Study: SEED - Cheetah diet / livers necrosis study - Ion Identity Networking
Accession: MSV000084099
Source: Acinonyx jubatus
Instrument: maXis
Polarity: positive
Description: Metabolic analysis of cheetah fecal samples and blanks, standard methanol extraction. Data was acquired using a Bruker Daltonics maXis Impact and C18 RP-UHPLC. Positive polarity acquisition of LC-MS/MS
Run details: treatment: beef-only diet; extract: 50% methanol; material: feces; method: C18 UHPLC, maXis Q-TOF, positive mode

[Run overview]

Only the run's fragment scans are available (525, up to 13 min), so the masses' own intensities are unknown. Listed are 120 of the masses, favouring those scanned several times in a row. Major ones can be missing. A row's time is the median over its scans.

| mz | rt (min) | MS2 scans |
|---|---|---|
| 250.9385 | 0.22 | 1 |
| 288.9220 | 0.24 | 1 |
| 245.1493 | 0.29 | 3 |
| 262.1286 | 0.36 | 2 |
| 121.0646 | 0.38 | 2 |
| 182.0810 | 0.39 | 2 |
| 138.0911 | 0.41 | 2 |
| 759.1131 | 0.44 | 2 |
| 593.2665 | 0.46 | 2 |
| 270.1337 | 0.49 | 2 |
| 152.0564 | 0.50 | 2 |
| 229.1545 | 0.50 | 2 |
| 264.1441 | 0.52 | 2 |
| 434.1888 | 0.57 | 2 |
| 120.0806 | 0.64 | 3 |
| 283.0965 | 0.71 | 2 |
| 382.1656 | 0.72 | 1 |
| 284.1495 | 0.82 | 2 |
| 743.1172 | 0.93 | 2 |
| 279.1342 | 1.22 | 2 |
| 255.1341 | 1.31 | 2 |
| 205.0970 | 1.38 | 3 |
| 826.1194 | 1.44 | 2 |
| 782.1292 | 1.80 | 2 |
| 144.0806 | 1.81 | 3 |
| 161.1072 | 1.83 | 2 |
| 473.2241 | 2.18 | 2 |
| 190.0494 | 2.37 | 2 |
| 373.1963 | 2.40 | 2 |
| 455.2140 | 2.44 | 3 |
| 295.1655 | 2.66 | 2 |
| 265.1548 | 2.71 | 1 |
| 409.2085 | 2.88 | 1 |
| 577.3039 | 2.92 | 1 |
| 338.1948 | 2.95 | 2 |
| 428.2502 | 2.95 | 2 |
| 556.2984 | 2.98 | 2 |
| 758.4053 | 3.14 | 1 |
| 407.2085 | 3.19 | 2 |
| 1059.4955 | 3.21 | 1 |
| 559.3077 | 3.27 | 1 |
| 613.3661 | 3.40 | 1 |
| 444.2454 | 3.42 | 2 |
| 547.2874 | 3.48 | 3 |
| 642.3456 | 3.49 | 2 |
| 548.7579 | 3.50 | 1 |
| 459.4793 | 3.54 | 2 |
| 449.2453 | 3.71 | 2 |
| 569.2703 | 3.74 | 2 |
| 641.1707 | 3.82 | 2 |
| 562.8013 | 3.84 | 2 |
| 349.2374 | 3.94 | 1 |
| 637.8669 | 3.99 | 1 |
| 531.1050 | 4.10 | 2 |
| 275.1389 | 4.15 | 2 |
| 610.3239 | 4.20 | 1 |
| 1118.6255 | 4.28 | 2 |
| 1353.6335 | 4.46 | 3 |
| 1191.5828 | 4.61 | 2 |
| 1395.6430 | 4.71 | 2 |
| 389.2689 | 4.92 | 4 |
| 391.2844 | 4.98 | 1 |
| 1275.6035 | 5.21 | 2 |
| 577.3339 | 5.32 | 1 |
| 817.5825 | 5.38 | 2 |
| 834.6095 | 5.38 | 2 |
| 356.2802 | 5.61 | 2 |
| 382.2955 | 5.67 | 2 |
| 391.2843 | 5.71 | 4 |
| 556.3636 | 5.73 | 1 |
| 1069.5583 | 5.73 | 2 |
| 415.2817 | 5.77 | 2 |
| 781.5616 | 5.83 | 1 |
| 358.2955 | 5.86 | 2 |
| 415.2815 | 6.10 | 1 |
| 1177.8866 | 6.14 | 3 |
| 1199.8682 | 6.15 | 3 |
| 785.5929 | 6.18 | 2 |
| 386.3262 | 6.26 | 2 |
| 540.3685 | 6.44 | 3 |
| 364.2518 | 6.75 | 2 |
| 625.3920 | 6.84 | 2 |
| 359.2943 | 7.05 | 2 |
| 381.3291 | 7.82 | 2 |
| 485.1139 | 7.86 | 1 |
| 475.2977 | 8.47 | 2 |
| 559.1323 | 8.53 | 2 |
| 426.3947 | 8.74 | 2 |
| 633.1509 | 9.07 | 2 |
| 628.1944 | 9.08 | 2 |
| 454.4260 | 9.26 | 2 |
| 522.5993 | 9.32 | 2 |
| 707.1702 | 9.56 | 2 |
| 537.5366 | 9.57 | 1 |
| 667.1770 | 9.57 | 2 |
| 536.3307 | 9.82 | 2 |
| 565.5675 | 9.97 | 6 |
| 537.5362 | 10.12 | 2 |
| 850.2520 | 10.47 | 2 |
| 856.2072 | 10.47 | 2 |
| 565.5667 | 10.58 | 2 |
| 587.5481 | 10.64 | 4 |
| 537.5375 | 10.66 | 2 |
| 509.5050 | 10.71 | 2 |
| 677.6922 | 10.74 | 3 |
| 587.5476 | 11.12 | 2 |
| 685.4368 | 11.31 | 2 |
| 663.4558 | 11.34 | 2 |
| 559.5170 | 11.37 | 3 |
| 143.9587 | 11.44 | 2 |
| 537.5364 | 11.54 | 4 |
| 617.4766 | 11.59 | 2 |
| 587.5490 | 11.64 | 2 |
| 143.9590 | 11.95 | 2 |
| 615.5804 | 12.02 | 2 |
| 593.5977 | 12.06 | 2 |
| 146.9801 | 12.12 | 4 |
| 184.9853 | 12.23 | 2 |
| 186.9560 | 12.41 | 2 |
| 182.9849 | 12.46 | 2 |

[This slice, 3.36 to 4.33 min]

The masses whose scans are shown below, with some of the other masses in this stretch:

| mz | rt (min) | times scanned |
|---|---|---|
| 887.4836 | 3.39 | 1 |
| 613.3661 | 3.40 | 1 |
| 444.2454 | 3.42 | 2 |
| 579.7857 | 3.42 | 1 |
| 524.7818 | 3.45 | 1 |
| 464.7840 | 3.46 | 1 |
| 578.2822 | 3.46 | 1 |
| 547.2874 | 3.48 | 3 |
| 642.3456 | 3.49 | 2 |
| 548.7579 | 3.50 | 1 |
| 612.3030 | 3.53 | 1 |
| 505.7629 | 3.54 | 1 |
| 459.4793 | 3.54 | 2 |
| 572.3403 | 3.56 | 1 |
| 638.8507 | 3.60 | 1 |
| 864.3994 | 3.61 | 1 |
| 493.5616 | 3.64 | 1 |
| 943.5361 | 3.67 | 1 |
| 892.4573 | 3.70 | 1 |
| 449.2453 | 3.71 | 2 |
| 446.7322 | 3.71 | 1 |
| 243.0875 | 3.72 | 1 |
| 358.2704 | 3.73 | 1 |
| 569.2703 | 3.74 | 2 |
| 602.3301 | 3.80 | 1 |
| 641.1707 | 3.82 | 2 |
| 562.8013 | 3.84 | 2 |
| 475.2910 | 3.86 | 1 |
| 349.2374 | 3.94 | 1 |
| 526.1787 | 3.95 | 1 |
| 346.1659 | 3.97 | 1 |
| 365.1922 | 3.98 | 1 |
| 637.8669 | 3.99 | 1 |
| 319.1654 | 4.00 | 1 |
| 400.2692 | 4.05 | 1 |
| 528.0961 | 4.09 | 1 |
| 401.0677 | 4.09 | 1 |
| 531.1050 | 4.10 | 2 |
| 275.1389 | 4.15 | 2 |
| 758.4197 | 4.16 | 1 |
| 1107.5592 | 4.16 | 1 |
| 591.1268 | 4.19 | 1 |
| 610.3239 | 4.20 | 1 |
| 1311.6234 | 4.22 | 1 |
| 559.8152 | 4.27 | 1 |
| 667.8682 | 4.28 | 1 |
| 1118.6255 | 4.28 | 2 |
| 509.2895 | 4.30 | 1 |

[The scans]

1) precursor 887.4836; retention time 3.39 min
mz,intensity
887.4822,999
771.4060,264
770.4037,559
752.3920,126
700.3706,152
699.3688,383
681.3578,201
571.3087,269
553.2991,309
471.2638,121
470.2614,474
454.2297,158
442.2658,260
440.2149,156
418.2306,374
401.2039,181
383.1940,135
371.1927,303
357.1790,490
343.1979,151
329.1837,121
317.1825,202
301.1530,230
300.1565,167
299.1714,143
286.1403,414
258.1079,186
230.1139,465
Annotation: Best ion formula, uncertain: C38H67N10O14+. Confidence 0.69.
Assigned peaks:
  258.1079 C10H16N3O5+
  300.1565 C14H18N7O+
  329.1837 C15H21N8O+
  383.1940 C18H23N8O2+
  752.3920 C33H54N9O11+
  887.4822 C38H67N10O14+ (precursor)

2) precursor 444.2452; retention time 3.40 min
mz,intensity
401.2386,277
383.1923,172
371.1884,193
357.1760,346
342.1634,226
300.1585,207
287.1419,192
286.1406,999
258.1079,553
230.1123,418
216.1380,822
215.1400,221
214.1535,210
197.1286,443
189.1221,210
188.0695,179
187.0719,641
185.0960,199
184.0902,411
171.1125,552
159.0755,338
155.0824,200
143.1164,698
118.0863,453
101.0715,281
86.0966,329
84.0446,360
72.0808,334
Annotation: Ranked ion formulas (unconfirmed): C19H34N5O7+ 0.13. Precursor loses HNCO to 401.2386. By mass alone: 171.1125 C8H15N2O2+, 118.0863 C5H12NO2+, 101.0715 C4H9N2O+, 86.0966 C5H12N+, 84.0446 C4H6NO+, 72.0808 C4H10N+. Often a marker: 86.0966 (leucine or isoleucine immonium), 84.0446 (glutamate or glutamine fragment); isomers are possible.

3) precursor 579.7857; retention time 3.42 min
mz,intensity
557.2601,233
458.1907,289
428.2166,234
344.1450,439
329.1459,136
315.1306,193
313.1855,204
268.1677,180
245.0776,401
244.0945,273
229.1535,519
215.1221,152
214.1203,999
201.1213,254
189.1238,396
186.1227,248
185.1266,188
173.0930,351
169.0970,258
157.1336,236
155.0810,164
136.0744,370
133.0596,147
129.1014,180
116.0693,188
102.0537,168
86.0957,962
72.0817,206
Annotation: By mass alone: 169.0970 C8H13N2O2+, 157.1336 C8H17N2O+, 86.0957 C5H12N+. Often a marker: 86.0957 (leucine or isoleucine immonium); isomers are possible.

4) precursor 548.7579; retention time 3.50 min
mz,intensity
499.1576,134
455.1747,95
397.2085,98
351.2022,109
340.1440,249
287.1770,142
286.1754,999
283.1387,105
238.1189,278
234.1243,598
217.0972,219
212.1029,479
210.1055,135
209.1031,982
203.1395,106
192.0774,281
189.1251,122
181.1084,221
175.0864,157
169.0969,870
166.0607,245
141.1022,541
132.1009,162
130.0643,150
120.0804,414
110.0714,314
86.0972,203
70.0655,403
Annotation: By mass alone: 169.0969 C8H13N2O2+, 141.1022 C7H13N2O+, 130.0643 C9H8N+, 120.0804 C8H10N+, 110.0714 C5H8N3+, 70.0655 C4H8N+. Often a marker: 120.0804 (phenylalanine immonium), 110.0714 (histidine immonium), 70.0655 (proline immonium); isomers are possible.

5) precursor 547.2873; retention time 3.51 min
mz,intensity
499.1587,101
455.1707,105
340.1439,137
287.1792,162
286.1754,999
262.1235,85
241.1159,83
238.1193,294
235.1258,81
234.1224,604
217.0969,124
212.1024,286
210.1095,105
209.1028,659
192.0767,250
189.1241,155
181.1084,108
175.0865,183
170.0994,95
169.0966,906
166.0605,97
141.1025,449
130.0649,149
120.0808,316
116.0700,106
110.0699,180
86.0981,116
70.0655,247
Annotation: Best ion formula, uncertain: C26H39N6O7+. Confidence 0.58.
Assigned peaks:
  70.0655 C4H8N+
  116.0700 C5H10NO2+
  120.0808 C8H10N+
  130.0649 C9H8N+
  141.1025 C7H13N2O+
  166.0605 C7H8N3O2+
  169.0966 C8H13N2O2+
  175.0865 C10H11N2O+
  181.1084 C8H13N4O+
  189.1241 C8H17N2O3+
  192.0767 C9H10N3O2+
  209.1028 C9H13N4O2+
  212.1024 C9H14N3O3+
  217.0969 C12H13N2O2+
  234.1224 C10H14N6O+•
  238.1193 C11H16N3O3+
  262.1235 C18H16NO+
  286.1754 C13H24N3O4+

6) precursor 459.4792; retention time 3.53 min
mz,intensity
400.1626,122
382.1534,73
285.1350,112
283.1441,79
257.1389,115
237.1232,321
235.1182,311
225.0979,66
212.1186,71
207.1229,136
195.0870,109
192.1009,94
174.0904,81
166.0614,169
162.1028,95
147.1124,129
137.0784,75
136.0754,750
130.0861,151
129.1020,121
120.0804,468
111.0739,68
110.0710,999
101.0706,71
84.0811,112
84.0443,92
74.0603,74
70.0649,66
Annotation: By mass alone: 147.1124 C6H15N2O2+, 136.0754 C8H10NO+, 130.0861 C6H12NO2+, 129.1020 C6H13N2O+, 120.0804 C8H10N+, 110.0710 C5H8N3+, 101.0706 C4H9N2O+, 84.0811 C5H10N+, 84.0443 C4H6NO+, 74.0603 C3H8NO+, 70.0649 C4H8N+. Often a marker: 136.0754 (tyrosine immonium), 120.0804 (phenylalanine immonium), 110.0710 (histidine immonium); isomers are possible.

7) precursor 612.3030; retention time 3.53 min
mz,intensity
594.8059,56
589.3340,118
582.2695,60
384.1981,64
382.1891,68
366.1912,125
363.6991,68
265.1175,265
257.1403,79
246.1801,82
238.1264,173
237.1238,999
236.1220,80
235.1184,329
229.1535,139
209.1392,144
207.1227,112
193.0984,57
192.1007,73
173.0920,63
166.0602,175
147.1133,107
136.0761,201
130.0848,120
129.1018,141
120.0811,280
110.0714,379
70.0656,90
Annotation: By mass alone: 173.0920 C7H13N2O3+, 166.0602 C7H8N3O2+, 136.0761 C8H10NO+, 120.0811 C8H10N+, 110.0714 C5H8N3+, 70.0656 C4H8N+. Often a marker: 136.0761 (tyrosine immonium), 120.0811 (phenylalanine immonium), 110.0714 (histidine immonium); isomers are possible.

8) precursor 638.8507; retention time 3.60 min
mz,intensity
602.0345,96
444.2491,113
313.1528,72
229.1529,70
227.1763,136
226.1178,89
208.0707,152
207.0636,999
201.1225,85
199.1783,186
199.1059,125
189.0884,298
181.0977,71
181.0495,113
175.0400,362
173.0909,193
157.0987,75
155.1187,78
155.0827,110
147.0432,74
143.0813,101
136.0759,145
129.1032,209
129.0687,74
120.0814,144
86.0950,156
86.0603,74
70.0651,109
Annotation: By mass alone: 143.0813 C6H11N2O2+, 136.0759 C8H10NO+, 86.0603 C4H8NO+, 70.0651 C4H8N+.

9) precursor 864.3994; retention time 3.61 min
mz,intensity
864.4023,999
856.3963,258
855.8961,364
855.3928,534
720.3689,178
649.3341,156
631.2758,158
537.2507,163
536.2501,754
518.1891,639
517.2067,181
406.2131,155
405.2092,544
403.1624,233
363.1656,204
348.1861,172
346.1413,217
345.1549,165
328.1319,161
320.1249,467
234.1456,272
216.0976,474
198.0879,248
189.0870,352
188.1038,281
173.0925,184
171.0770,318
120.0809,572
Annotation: By mass alone: 120.0809 C8H10N+. Often a marker: 120.0809 (phenylalanine immonium); isomers are possible.

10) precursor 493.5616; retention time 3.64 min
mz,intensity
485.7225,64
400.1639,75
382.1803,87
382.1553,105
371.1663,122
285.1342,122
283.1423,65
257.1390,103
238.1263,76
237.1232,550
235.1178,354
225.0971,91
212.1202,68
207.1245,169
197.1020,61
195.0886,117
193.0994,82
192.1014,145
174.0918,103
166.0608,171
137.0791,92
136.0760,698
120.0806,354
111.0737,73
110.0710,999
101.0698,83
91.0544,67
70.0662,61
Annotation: By mass alone: 136.0760 C8H10NO+, 120.0806 C8H10N+, 110.0710 C5H8N3+, 91.0544 C7H7+. Often a marker: 136.0760 (tyrosine immonium), 120.0806 (phenylalanine immonium), 110.0710 (histidine immonium); isomers are possible.

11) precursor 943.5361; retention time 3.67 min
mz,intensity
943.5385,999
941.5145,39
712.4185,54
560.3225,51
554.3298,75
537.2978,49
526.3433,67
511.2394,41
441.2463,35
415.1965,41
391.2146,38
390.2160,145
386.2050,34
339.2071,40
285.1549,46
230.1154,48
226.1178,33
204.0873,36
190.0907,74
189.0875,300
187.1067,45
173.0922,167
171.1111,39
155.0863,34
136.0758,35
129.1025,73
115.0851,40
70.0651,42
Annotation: Best ion formula, uncertain: C47H79N2O17+. A better scan would help confirm this. Confidence 0.72.
Assigned peaks:
  70.0651 C4H8N+
  129.1025 C6H13N2O+
  136.0758 C8H10NO+
  155.0863 C12H11+
  173.0922 C7H13N2O3+
  187.1067 C8H15N2O3+
  189.0875 C7H13N2O4+
  204.0873 C8H14NO5+
  285.1549 C11H25O8+
  339.2071 C21H27N2O2+
  386.2050 C18H30N2O7+•
  390.2160 C21H30N2O5+•
  391.2146 C25H29NO3+•
  415.1965 C20H31O9+
  441.2463 C23H37O8+
  560.3225 C31H46NO8+
  943.5385 C47H79N2O17+ (precursor)
Chance of each structure for C47H75NO17 [M+NH4]+:
  18% Nystatin, CC1C=CC=CCCC=CC=CC=CC=CC(OC2OC(C)C(O)C(N)C2O)CC2OC(O)(CC(O)C(O)CCC(O)CC(O)CC(O)CC(=O)OC(C)C(C)C1O)CC(O)C2C(=O)O
  82% none of these

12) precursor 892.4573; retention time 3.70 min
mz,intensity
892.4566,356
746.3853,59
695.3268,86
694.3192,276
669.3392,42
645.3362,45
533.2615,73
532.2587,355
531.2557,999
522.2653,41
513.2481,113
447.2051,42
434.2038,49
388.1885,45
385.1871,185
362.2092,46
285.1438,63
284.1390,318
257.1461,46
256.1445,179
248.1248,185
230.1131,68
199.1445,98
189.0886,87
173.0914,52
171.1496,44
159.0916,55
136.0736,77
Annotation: [M+H]+ of C44H61N9O11; probably CC(C)C(N)C(=O)NC(C(=O)NC(Cc1ccc(O)cc1)C(=O)N1CCCC1C(=O)NC(Cc1c[nH]c2ccccc12)C(=O)NC(C(=O)NC(CCC(N)=O)C(=O)O)C(C)O)C(C)C or a near isomer. Confidence 0.76. Likely class: Polypeptides.
Assigned peaks:
  159.0916 C10H11N2+
  171.1496 C9H19N2O+
  173.0914 C7H13N2O3+
  189.0886 C8H9N6+
  199.1445 C10H19N2O2+
  230.1131 C9H16N3O4+
  256.1445 C15H18N3O+
  284.1390 C16H18N3O2+
  695.3268 C36H47N4O10+
  892.4566 C44H62N9O11+ (precursor)

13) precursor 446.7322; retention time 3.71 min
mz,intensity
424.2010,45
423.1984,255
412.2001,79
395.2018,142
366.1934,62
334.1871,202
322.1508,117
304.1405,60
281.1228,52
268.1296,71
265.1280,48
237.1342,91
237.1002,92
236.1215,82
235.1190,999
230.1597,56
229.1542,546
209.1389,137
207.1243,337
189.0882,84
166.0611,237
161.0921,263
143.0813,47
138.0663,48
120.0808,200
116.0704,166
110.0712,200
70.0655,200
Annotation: By mass alone: 161.0921 C6H13N2O3+, 120.0808 C8H10N+, 116.0704 C5H10NO2+, 110.0712 C5H8N3+, 70.0655 C4H8N+. Often a marker: 120.0808 (phenylalanine immonium), 110.0712 (histidine immonium), 70.0655 (proline immonium); isomers are possible.

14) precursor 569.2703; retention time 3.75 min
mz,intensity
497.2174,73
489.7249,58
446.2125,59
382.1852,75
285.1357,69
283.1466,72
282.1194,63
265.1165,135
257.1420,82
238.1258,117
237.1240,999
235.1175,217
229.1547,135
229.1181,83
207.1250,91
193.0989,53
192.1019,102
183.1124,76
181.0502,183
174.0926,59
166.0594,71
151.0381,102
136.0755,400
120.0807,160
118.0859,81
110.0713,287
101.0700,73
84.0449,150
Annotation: By mass alone: 136.0755 C8H10NO+, 120.0807 C8H10N+, 118.0859 C5H12NO2+, 110.0713 C5H8N3+, 84.0449 C4H6NO+. Often a marker: 136.0755 (tyrosine immonium), 120.0807 (phenylalanine immonium), 110.0713 (histidine immonium); isomers are possible.

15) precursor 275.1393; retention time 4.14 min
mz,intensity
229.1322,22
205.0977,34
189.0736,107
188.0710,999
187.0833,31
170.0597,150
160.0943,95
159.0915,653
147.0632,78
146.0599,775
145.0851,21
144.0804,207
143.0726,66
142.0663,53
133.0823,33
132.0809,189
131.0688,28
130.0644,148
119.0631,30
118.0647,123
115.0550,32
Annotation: Ion C15H19N2O3+, likely [M+H]+ of C15H18N2O3; structure open. Confidence 1.00. Likely class: Carboxylic acids and derivatives.
Assigned peaks:
  118.0647 C8H8N+
  130.0644 C9H8N+
  132.0809 C9H10N+
  144.0804 C10H10N+
  146.0599 C9H8NO+
  159.0915 C10H11N2+
  170.0597 C11H8NO+
  188.0710 C11H10NO2+
Chance of each structure for C15H18N2O3 [M+H]+:
  7% C4:0 N-Acyl Tryptophan, CCCC(=O)NC(Cc1c[nH]c2ccccc12)C(=O)O (in silico)
  5% 3-(1H-indol-3-yl)-2-(2-methylpropanamido)propanoic acid, CC(C)C(=O)NC(Cc1c[nH]c2ccccc12)C(=O)O
  88% none of these

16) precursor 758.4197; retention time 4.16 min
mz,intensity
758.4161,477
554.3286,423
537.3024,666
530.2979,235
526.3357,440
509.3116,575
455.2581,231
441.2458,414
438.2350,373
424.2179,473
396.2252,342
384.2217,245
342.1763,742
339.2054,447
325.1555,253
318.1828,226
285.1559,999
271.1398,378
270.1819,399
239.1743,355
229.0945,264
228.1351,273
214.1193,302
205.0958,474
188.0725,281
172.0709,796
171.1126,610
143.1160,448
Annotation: Ion C36H56N9O9+, likely [M+H]+ of C36H55N9O9; structure open. Confidence 0.95. Likely class: Polypeptides.
Assigned peaks:
  171.1126 C8H15N2O2+
  172.0709 C6H10N3O3+
  205.0958 C9H11N5O+•
  214.1193 C9H16N3O3+
  229.0945 C9H9N8+
  239.1743 C13H23N2O2+
  270.1819 C13H24N3O3+
  271.1398 C11H19N4O4+
  325.1555 C19H21N2O3+
  339.2054 C21H27N2O2+
  384.2217 C16H34NO9+
  424.2179 C19H30N5O6+
  441.2458 C19H33N6O6+
  530.2979 C27H40N5O6+
  537.3024 C25H41N6O7+
  554.3286 C25H44N7O7+
  758.4161 C36H56N9O9+ (precursor)

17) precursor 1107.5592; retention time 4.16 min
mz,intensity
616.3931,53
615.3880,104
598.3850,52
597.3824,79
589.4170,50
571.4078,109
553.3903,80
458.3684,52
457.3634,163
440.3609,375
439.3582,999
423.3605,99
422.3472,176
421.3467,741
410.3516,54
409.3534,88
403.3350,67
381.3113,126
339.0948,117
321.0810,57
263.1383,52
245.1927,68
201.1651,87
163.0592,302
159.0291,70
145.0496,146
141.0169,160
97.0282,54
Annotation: Level 3: C53H86O24 | [M+H]+ | C1(O)C(C(=O)O)OC(OC2CCC3(C)C(CCC4(C)C3CC=C3C5CC(C)(C)C(O)C(OC6OCC(O)C(OC7OC(CO)C(O)C(O)C7O)C6O)C5(C)CCC34C)C2(C)CO)C(OC2OC(CO)C(O)C(O)C2O)C1O or isomer.
Assigned peaks:
  97.0282 C5H5O2+
  145.0496 C6H9O4+
  159.0291 C6H7O5+
  163.0592 C6H11O5+
  321.0810 C12H17O10+
  403.3350 C30H43+
  421.3467 C30H45O+
  423.3605 C30H47O+
  439.3582 C30H47O2+
  615.3880 C36H55O8+

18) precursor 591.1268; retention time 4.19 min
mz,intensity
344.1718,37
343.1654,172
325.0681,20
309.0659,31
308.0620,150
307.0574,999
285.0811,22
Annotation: The ion is C32H24NaO10+. Confidence 0.98.
Assigned peaks:
  307.0574 C16H12NaO5+

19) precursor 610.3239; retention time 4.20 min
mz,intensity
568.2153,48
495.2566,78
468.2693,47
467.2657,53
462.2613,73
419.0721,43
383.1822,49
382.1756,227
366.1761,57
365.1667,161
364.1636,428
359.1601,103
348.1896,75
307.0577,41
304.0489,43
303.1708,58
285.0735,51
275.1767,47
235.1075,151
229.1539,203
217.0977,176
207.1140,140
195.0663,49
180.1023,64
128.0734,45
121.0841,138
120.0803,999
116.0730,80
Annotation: Ion C32H44N5O7+, likely [M+H]+ of C32H43N5O7; structure open. Confidence 0.97.
Assigned peaks:
  120.0803 C8H10N+
  180.1023 C10H14NO2+
  195.0663 C11H7N4+
  217.0977 C12H13N2O2+
  229.1539 C11H21N2O3+
  235.1075 C12H15N2O3+
  303.1708 C17H23N2O3+
  359.1601 C19H23N2O5+
  364.1636 C21H22N3O3+
  366.1761 C16H24N5O5+
  382.1756 C21H24N3O4+
  383.1822 C18H27N2O7+
  467.2657 C26H35N4O4+
  468.2693 C23H38N3O7+
Chance of each structure for C32H43N5O7 [M+H]+:
  14% CC(C)CC(NC(=O)C(Cc1ccccc1)NC(=O)C(CO)NC(=O)C(N)Cc1ccccc1)C(=O)N1CCCC1C(=O)O (in silico)
  10% CCC(C)C(NC(=O)C(Cc1ccccc1)NC(=O)C(CO)NC(=O)C(N)Cc1ccccc1)C(=O)N1CCCC1C(=O)O (in silico)
  76% none of these

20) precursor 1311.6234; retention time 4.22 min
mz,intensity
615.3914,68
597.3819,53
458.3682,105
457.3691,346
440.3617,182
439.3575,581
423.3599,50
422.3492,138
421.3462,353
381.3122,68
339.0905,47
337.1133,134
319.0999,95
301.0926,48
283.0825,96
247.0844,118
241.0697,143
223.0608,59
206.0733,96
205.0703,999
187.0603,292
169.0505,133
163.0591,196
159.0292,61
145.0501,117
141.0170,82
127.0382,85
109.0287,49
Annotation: The ion is C61H99O30+. Confidence 0.98. Likely class: Organooxygen compounds.
Assigned peaks:
  109.0287 C6H5O2+
  127.0382 C6H7O3+
  145.0501 C6H9O4+
  159.0292 C6H7O5+
  163.0591 C6H11O5+
  187.0603 C8H11O5+
  205.0703 C8H13O6+
  223.0608 C11H11O5+
  241.0697 C11H13O6+
  301.0926 C13H17O8+
  337.1133 C13H21O10+
  339.0905 C12H19O11+
  421.3462 C30H45O+
  423.3599 C30H47O+
  439.3575 C30H47O2+
  457.3691 C30H49O3+

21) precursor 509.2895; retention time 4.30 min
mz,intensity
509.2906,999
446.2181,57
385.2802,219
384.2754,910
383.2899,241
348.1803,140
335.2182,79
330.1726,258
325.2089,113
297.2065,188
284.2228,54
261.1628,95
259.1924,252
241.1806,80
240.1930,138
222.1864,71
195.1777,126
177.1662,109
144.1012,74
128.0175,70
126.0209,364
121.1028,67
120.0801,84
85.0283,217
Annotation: Ion C23H45N2O8S+, likely [M+H]+ of C23H44N2O8S; structure open. Confidence 0.93. Likely class: Fatty Acyls.
Assigned peaks:
  85.0283 C4H5O2+
  120.0801 C8H10N+
  144.1012 C7H14NO2+
  241.1806 C14H25O3+
  259.1924 C17H25NO+•
  284.2228 C16H30NO3+
  297.2065 C17H29O4+
  330.1726 C16H28NO4S+
  335.2182 C15H31N2O6+
  383.2899 C21H39N2O4+
  384.2754 C21H38NO5+
  509.2906 C23H45N2O8S+ (precursor)
Chance of each structure for C23H44N2O8S [M+H]+:
  22% C[N+](C)(C)CC(CC(=O)[O-])OC(=O)CCCCCCCCCCCCC(=O)NCCS(=O)(=O)O (in silico)
  78% none of these

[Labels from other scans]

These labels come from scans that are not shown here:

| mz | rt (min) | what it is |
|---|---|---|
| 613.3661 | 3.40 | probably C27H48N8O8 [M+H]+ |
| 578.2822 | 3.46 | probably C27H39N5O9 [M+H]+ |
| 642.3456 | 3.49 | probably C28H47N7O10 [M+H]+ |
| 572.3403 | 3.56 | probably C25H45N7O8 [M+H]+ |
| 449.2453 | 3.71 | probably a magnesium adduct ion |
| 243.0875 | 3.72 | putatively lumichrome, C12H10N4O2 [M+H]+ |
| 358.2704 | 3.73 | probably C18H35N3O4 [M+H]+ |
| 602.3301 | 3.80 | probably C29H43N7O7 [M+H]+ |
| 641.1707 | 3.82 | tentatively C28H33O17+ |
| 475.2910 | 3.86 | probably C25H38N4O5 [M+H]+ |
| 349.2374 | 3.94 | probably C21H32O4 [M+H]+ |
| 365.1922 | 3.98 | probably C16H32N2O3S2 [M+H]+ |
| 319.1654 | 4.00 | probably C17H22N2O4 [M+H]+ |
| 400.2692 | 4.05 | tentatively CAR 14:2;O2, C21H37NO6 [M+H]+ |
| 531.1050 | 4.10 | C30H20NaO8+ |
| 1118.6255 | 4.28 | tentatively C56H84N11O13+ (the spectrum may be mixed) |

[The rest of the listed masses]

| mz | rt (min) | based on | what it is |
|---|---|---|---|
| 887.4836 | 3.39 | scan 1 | tentatively C38H67N10O14+ |
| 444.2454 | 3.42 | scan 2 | no label |
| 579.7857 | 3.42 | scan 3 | no label |
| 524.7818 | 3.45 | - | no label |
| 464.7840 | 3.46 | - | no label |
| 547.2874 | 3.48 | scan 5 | tentatively C26H39N6O7+ |
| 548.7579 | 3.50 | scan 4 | no label |
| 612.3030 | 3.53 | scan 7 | no label |
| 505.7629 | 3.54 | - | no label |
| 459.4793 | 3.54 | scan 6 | no label |
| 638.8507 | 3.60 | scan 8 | no label |
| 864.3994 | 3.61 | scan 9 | no label |
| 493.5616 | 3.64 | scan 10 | no label |
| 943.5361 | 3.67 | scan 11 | tentatively C47H79N2O17+ |
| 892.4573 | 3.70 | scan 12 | likely CC(C)C(N)C(=O)NC(C(=O)NC(Cc1ccc(O)cc1)C(=O)N1CCCC1C(=O)NC(Cc1c[nH]c2ccccc12)C(=O)NC(C(=O)NC(CCC(N)=O)C(=O)O)C(C)O)C(C)C or an isomer, C44H61N9O11 [M+H]+ |
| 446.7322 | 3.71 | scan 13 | no label |
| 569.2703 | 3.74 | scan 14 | no label |
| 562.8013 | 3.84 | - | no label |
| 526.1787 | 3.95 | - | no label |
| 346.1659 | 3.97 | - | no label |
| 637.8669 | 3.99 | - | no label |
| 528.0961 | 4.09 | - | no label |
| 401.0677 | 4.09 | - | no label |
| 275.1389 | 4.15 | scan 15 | probably C15H18N2O3 [M+H]+ |
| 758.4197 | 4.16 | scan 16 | probably C36H55N9O9 [M+H]+ |
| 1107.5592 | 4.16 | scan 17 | tentatively CC1(C)CC2C3=CCC4C5(C)CCC(OC6OC(C(=O)O)C(O)C(O)C6OC6OC(CO)C(O)C(O)C6O)C(C)(CO)C5CCC4(C)C3(C)CCC2(C)C(OC2OCC(O)C(OC3OC(CO)C(O)C(O)C3O)C2O)C1O or an isomer, C53H86O24 [M+H]+ |
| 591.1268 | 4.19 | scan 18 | C32H24NaO10+ |
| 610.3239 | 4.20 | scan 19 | probably C32H43N5O7 [M+H]+ |
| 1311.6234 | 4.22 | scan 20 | C61H99O30+ |
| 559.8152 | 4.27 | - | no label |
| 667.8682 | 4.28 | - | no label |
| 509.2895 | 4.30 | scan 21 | probably C23H44N2O8S [M+H]+ |